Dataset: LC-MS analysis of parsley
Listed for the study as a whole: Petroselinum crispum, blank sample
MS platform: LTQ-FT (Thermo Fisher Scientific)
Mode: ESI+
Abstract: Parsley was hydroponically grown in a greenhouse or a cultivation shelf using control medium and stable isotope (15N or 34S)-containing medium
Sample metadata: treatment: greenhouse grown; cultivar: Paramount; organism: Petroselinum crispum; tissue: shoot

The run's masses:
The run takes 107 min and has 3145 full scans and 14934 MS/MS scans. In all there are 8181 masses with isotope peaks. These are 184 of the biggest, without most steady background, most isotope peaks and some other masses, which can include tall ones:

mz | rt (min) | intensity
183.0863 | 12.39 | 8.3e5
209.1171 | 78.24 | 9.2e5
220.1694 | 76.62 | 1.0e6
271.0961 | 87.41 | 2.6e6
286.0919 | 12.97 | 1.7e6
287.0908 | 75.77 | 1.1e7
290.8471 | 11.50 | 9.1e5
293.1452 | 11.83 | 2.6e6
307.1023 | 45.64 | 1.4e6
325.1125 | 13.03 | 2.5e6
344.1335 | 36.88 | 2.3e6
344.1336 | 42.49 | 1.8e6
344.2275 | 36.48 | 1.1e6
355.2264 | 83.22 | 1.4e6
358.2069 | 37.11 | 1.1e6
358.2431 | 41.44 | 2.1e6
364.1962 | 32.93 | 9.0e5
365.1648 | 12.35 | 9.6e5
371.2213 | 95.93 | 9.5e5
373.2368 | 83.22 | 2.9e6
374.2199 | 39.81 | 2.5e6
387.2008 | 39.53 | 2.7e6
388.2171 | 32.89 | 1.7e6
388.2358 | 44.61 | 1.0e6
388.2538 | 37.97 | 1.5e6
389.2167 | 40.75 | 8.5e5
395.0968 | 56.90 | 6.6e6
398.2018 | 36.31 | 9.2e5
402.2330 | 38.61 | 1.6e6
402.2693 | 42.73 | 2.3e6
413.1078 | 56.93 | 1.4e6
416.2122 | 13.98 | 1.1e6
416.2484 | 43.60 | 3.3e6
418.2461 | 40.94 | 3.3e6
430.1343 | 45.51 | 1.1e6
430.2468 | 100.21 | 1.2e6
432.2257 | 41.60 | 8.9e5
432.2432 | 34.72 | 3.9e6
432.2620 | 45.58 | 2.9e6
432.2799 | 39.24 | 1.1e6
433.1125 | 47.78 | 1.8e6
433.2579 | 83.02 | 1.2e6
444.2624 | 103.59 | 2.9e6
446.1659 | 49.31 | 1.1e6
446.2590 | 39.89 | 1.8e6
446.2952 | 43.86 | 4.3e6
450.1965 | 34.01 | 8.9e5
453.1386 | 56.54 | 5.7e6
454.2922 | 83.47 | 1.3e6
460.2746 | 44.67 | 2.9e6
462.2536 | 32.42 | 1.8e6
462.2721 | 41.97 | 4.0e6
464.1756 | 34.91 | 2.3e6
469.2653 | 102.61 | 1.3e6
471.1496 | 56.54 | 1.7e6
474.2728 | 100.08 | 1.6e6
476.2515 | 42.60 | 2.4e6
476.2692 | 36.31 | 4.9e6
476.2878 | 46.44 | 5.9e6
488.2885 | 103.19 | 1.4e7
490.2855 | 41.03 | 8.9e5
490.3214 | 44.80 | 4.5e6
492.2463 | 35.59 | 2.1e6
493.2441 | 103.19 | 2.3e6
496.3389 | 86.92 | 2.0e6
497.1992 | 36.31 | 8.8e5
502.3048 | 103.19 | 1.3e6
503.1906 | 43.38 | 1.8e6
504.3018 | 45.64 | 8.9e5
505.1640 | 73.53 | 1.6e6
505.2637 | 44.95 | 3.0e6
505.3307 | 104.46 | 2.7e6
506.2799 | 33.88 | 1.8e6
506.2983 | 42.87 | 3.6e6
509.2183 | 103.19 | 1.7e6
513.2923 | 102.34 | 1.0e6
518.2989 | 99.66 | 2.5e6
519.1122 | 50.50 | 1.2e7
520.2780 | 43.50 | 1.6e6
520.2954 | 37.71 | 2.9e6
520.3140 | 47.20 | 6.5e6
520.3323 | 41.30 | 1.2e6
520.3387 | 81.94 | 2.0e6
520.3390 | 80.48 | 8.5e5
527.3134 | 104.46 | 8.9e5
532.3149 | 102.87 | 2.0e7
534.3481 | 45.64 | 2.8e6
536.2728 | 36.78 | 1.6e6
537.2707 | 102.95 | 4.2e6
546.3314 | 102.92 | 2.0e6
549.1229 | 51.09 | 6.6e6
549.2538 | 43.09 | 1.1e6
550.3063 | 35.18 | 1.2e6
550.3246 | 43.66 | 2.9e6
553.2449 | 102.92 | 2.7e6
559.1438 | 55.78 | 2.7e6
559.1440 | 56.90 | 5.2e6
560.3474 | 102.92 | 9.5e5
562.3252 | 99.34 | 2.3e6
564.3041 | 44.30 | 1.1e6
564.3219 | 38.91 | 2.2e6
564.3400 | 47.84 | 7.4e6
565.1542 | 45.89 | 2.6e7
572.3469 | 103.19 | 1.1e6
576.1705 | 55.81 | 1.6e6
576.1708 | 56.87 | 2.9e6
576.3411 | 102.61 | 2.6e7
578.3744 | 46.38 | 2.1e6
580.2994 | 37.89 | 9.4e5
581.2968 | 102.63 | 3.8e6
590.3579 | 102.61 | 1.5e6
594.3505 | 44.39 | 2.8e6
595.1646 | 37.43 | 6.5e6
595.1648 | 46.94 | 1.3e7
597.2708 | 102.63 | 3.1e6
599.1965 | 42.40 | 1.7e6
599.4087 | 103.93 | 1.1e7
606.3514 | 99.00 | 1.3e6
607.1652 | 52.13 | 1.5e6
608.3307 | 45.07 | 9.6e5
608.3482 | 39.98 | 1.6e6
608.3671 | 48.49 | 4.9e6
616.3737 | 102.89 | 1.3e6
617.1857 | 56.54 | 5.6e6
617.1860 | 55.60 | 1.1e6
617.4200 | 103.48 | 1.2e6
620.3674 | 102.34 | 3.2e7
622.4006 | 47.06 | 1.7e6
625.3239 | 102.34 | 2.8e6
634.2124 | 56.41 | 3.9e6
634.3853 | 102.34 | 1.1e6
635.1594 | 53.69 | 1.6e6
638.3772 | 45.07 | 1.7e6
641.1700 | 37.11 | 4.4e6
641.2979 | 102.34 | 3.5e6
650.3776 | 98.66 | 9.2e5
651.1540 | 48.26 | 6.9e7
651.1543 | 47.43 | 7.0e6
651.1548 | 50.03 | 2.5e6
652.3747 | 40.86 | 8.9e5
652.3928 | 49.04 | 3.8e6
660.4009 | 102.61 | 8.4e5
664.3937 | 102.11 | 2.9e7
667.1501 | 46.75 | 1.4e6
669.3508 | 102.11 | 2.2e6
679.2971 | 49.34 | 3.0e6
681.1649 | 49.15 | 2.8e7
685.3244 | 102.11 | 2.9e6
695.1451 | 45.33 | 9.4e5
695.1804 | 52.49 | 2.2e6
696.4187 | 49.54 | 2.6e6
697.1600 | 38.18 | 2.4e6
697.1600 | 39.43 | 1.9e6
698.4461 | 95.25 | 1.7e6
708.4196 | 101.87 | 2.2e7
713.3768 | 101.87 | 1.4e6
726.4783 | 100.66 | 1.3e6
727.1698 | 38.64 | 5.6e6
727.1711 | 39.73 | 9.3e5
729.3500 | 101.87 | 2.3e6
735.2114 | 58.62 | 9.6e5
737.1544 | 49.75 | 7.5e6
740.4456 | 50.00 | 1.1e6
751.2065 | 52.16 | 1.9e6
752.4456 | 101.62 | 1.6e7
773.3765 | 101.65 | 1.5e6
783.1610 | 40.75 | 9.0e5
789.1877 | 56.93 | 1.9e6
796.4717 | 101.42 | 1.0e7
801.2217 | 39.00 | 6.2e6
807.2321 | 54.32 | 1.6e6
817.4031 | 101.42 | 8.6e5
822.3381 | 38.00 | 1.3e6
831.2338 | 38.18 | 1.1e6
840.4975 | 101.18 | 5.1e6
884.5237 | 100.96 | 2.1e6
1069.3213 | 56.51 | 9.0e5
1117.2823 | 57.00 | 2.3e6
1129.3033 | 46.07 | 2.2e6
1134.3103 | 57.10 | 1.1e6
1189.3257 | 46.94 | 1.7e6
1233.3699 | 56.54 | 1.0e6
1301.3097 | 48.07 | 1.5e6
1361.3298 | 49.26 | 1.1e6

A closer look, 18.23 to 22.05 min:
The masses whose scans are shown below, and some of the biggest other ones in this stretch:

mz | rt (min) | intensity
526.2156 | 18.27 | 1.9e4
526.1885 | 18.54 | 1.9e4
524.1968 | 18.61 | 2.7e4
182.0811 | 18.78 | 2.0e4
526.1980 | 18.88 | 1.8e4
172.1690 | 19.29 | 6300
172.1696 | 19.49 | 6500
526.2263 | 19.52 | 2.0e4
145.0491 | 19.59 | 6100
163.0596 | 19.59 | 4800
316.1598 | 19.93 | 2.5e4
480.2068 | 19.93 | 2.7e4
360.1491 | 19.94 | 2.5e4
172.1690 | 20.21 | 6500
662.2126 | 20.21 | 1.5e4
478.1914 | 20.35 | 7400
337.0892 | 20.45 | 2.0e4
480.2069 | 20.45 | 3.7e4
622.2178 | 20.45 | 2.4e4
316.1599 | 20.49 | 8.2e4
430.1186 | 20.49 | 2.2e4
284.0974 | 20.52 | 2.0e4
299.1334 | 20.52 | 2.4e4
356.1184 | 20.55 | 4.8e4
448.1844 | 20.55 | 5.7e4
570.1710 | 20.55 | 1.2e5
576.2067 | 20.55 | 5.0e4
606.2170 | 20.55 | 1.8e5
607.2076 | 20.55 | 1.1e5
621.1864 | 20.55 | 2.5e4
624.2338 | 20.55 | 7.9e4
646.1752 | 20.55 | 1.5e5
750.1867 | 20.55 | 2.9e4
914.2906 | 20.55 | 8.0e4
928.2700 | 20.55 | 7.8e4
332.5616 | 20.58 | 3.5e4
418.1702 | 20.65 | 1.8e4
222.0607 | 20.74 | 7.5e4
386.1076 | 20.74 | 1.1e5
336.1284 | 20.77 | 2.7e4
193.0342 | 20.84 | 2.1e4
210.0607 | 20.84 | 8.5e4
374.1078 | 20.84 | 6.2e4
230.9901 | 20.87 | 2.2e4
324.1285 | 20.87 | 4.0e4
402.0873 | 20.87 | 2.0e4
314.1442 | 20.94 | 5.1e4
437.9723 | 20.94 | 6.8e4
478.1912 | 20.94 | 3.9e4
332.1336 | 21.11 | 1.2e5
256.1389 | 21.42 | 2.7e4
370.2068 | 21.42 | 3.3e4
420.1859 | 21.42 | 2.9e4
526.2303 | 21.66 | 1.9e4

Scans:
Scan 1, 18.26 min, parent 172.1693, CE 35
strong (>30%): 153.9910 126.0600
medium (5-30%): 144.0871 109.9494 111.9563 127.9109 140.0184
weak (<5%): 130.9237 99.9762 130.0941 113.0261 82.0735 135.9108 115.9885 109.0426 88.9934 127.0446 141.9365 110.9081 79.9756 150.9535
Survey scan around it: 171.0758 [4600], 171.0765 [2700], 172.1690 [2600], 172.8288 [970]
Tentative composition C10H22NO+. Some main peaks are unassigned, so the spectrum may be mixed.

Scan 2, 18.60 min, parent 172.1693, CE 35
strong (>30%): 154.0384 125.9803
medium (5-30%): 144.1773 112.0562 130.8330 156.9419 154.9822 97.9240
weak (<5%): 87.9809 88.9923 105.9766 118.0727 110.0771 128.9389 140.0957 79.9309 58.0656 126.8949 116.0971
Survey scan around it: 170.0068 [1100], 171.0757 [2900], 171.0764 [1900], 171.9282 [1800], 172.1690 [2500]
Tentative composition C10H22NO+. This scan alone may not settle the call. Some main peaks are unassigned, so the spectrum may be mixed.

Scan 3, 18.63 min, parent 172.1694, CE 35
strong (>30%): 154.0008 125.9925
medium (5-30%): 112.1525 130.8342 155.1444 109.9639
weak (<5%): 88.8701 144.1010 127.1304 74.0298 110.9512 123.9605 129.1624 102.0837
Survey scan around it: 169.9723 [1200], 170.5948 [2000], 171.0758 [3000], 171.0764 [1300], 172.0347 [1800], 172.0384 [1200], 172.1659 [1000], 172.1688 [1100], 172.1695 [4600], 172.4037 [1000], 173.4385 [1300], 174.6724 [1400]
Tentative composition C10H22NO+. Some main peaks are unassigned, so the spectrum may be mixed. The spectrum may be mixed.

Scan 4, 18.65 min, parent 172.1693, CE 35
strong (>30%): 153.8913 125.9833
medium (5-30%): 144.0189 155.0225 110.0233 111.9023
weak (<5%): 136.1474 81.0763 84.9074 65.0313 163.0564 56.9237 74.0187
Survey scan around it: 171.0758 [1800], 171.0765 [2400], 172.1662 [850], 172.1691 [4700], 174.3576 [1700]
Tentative composition C10H22NO+. Some main peaks are unassigned, so the spectrum may be mixed.

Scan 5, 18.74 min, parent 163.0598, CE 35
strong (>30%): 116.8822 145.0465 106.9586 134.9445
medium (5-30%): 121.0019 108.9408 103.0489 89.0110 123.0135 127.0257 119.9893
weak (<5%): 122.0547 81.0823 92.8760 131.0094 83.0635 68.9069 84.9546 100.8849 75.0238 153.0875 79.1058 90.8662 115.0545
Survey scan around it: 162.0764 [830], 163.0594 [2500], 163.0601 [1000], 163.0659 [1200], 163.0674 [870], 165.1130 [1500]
Tentative composition C6H11O5+. Some main peaks are unassigned, so the spectrum may be mixed. The spectrum may be mixed.

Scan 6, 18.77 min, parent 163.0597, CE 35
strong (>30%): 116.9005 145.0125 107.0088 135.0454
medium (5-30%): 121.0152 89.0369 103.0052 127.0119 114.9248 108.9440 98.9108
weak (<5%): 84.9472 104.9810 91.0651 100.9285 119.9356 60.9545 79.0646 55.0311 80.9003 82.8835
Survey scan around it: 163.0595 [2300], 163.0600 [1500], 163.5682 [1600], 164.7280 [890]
Tentative composition C6H11O5+. This scan alone may not settle the call. Some main peaks are unassigned, so the spectrum may be mixed. The spectrum may be mixed.

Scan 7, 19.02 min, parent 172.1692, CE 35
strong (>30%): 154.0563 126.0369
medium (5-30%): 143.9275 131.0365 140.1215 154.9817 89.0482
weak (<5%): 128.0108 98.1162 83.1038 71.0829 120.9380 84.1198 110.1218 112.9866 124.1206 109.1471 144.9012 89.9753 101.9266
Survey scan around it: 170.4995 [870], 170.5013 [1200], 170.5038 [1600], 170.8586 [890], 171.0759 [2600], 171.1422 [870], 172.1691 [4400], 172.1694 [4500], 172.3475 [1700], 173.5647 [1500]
Tentative composition C10H22NO+. Some main peaks are unassigned, so the spectrum may be mixed. The spectrum may be mixed.

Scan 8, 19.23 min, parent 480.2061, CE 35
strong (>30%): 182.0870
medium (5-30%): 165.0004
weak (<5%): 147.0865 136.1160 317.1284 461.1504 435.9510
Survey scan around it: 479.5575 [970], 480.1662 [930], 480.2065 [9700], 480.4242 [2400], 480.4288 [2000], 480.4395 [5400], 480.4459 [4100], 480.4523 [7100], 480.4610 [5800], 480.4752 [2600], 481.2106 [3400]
Not annotated. The spectrum may be mixed.

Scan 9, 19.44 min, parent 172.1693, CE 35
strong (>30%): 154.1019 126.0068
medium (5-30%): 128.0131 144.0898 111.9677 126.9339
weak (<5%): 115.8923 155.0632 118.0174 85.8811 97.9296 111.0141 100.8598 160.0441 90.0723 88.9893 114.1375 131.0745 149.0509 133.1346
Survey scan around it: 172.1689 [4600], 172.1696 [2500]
Tentative composition C10H22NO+. Some main peaks are unassigned, so the spectrum may be mixed.

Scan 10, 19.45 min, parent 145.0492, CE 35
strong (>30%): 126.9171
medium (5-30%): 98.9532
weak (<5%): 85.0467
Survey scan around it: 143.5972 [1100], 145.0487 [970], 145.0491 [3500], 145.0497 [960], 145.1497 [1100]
The ion is C6H9O4+. This scan alone may not settle the call. Some main peaks are unassigned, so the spectrum may be mixed.

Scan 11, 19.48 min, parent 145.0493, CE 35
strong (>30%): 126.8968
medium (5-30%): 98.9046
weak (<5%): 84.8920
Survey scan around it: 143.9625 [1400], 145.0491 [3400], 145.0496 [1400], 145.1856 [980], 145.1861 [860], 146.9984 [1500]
Tentative composition C6H9O4+. Some main peaks are unassigned, so the spectrum may be mixed.

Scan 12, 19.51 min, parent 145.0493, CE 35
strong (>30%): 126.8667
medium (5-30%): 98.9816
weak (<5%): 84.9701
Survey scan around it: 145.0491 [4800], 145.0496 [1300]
The ion is C6H9O4+. This scan alone may not settle the call. Some main peaks are unassigned, so the spectrum may be mixed.

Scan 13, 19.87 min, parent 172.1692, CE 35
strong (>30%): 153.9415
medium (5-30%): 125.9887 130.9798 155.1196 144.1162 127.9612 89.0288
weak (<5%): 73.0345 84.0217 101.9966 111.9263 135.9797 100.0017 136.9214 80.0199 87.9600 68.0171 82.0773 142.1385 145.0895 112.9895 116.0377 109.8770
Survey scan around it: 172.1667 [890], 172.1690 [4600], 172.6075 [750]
Tentative composition C10H22NO+. Some main peaks are unassigned, so the spectrum may be mixed.

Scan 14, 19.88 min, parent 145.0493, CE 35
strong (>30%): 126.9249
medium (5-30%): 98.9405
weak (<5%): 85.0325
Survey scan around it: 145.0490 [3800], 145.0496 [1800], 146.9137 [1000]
The ion is C6H9O4+. This scan alone may not settle the call. Some main peaks are unassigned, so the spectrum may be mixed.

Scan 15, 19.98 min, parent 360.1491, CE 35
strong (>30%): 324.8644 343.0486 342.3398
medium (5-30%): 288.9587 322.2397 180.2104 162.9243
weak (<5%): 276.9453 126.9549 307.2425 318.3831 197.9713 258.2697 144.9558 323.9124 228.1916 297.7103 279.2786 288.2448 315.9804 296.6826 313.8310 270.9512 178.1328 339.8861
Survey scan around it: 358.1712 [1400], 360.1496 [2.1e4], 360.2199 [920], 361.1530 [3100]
Tentative composition C12H26NO11+. This scan alone may not settle the call. Some main peaks are unassigned, so the spectrum may be mixed.

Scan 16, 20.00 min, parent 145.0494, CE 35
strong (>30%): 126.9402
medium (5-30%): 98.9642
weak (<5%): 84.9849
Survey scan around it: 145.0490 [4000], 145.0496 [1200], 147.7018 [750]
Tentative composition C6H9O4+. Some main peaks are unassigned, so the spectrum may be mixed.

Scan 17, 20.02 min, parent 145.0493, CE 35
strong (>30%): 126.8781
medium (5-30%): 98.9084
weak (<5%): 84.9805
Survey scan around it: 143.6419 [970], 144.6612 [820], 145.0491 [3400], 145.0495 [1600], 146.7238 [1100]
The ion is C6H9O4+. This scan alone may not settle the call. Some main peaks are unassigned, so the spectrum may be mixed.

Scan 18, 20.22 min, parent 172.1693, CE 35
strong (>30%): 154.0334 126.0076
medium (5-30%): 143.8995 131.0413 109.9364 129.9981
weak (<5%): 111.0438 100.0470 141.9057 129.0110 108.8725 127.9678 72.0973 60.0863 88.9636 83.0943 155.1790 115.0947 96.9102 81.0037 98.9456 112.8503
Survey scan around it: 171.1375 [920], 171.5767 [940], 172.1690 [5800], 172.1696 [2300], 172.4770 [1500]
Tentative composition C10H22NO+. Some main peaks are unassigned, so the spectrum may be mixed.

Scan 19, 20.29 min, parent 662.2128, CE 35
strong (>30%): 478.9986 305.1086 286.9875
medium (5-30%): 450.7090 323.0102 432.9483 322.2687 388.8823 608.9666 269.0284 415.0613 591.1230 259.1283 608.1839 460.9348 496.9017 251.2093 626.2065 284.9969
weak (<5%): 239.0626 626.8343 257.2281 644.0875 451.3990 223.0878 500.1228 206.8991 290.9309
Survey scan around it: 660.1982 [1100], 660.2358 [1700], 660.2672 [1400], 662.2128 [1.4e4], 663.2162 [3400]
Ranked ion formulas (unconfirmed): C20H44N3O17S2+ 0.13.

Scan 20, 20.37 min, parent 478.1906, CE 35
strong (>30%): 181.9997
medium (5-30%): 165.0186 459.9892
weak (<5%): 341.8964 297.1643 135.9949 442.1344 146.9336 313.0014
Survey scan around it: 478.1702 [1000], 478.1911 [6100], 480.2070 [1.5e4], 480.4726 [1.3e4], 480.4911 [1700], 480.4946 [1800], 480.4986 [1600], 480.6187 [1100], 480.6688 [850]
Ranked ion formulas (unconfirmed): C24H34NO5P2+ 0.14.

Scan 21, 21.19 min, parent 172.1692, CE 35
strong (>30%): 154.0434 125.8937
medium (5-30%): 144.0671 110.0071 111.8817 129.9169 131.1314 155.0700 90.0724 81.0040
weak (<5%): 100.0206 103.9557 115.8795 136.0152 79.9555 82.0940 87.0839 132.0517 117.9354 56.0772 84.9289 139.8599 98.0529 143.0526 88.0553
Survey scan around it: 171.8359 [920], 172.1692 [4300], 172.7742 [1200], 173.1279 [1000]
Tentative composition C10H22NO+. Some main peaks are unassigned, so the spectrum may be mixed.

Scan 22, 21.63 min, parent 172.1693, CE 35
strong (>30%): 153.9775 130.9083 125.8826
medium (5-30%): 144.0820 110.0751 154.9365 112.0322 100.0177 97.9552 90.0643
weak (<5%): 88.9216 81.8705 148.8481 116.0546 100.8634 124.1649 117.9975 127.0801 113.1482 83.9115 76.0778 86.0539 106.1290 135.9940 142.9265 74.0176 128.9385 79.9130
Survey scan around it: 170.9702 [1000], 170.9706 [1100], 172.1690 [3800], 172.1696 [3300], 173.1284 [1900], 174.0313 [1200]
Tentative composition C10H22NO+. Some main peaks are unassigned, so the spectrum may be mixed.

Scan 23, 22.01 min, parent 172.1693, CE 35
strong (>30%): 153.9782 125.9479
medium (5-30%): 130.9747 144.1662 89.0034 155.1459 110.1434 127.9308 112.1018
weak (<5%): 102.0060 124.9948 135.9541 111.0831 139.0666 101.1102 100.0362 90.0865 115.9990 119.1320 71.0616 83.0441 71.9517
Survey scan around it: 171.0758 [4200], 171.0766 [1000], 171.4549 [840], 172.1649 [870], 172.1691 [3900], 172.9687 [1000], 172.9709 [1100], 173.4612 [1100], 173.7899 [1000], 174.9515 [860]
Tentative composition C10H22NO+. Some main peaks are unassigned, so the spectrum may be mixed.

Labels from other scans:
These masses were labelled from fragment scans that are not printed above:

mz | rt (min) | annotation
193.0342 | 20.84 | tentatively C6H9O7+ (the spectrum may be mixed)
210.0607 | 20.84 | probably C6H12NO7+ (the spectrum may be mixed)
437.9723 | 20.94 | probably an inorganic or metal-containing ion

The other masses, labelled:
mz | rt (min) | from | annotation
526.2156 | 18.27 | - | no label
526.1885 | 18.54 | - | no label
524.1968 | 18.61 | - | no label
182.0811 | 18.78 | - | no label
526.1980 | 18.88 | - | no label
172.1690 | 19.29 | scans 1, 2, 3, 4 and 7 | tentatively C10H22NO+ (the spectrum may be mixed)
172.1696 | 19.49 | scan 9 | tentatively C10H22NO+ (the spectrum may be mixed)
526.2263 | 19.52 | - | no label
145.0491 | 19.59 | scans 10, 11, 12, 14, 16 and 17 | probably C6H9O4+ (the spectrum may be mixed)
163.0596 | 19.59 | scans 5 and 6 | tentatively C6H11O5+ (the spectrum may be mixed)
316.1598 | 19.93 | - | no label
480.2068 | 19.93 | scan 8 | no label
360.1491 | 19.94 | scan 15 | tentatively C12H26NO11+ (the spectrum may be mixed)
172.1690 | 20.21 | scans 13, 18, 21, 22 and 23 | tentatively C10H22NO+ (the spectrum may be mixed)
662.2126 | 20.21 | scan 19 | no label
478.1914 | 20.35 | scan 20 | no label
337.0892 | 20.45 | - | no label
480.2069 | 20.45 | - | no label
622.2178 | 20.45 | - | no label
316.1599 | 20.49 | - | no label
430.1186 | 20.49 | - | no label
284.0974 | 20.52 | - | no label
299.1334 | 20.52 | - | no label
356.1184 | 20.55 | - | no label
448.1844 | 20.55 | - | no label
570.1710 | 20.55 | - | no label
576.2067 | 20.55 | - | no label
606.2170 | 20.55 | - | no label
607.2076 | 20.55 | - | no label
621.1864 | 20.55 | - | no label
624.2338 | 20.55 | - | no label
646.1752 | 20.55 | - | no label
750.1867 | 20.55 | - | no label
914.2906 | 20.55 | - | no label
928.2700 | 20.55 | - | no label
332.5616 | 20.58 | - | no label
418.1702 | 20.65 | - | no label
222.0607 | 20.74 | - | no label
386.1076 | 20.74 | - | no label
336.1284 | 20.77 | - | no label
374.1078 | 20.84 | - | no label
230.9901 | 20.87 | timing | probably [M+K]+ of the molecule that gives 210.0607 (C6H8O7)
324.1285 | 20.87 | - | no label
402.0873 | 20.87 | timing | probably [2M+NH4]+ of the molecule that gives 210.0607 (C6H8O7)
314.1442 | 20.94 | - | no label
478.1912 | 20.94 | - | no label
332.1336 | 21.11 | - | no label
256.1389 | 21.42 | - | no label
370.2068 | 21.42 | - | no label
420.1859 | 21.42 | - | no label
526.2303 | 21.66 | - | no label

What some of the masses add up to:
- At 20.84 min, 3 masses probably come from one molecule, C6H8O7: 210.0607 [M+NH4]+, 230.9901 [M+K]+ and 402.0873 [2M+NH4]+.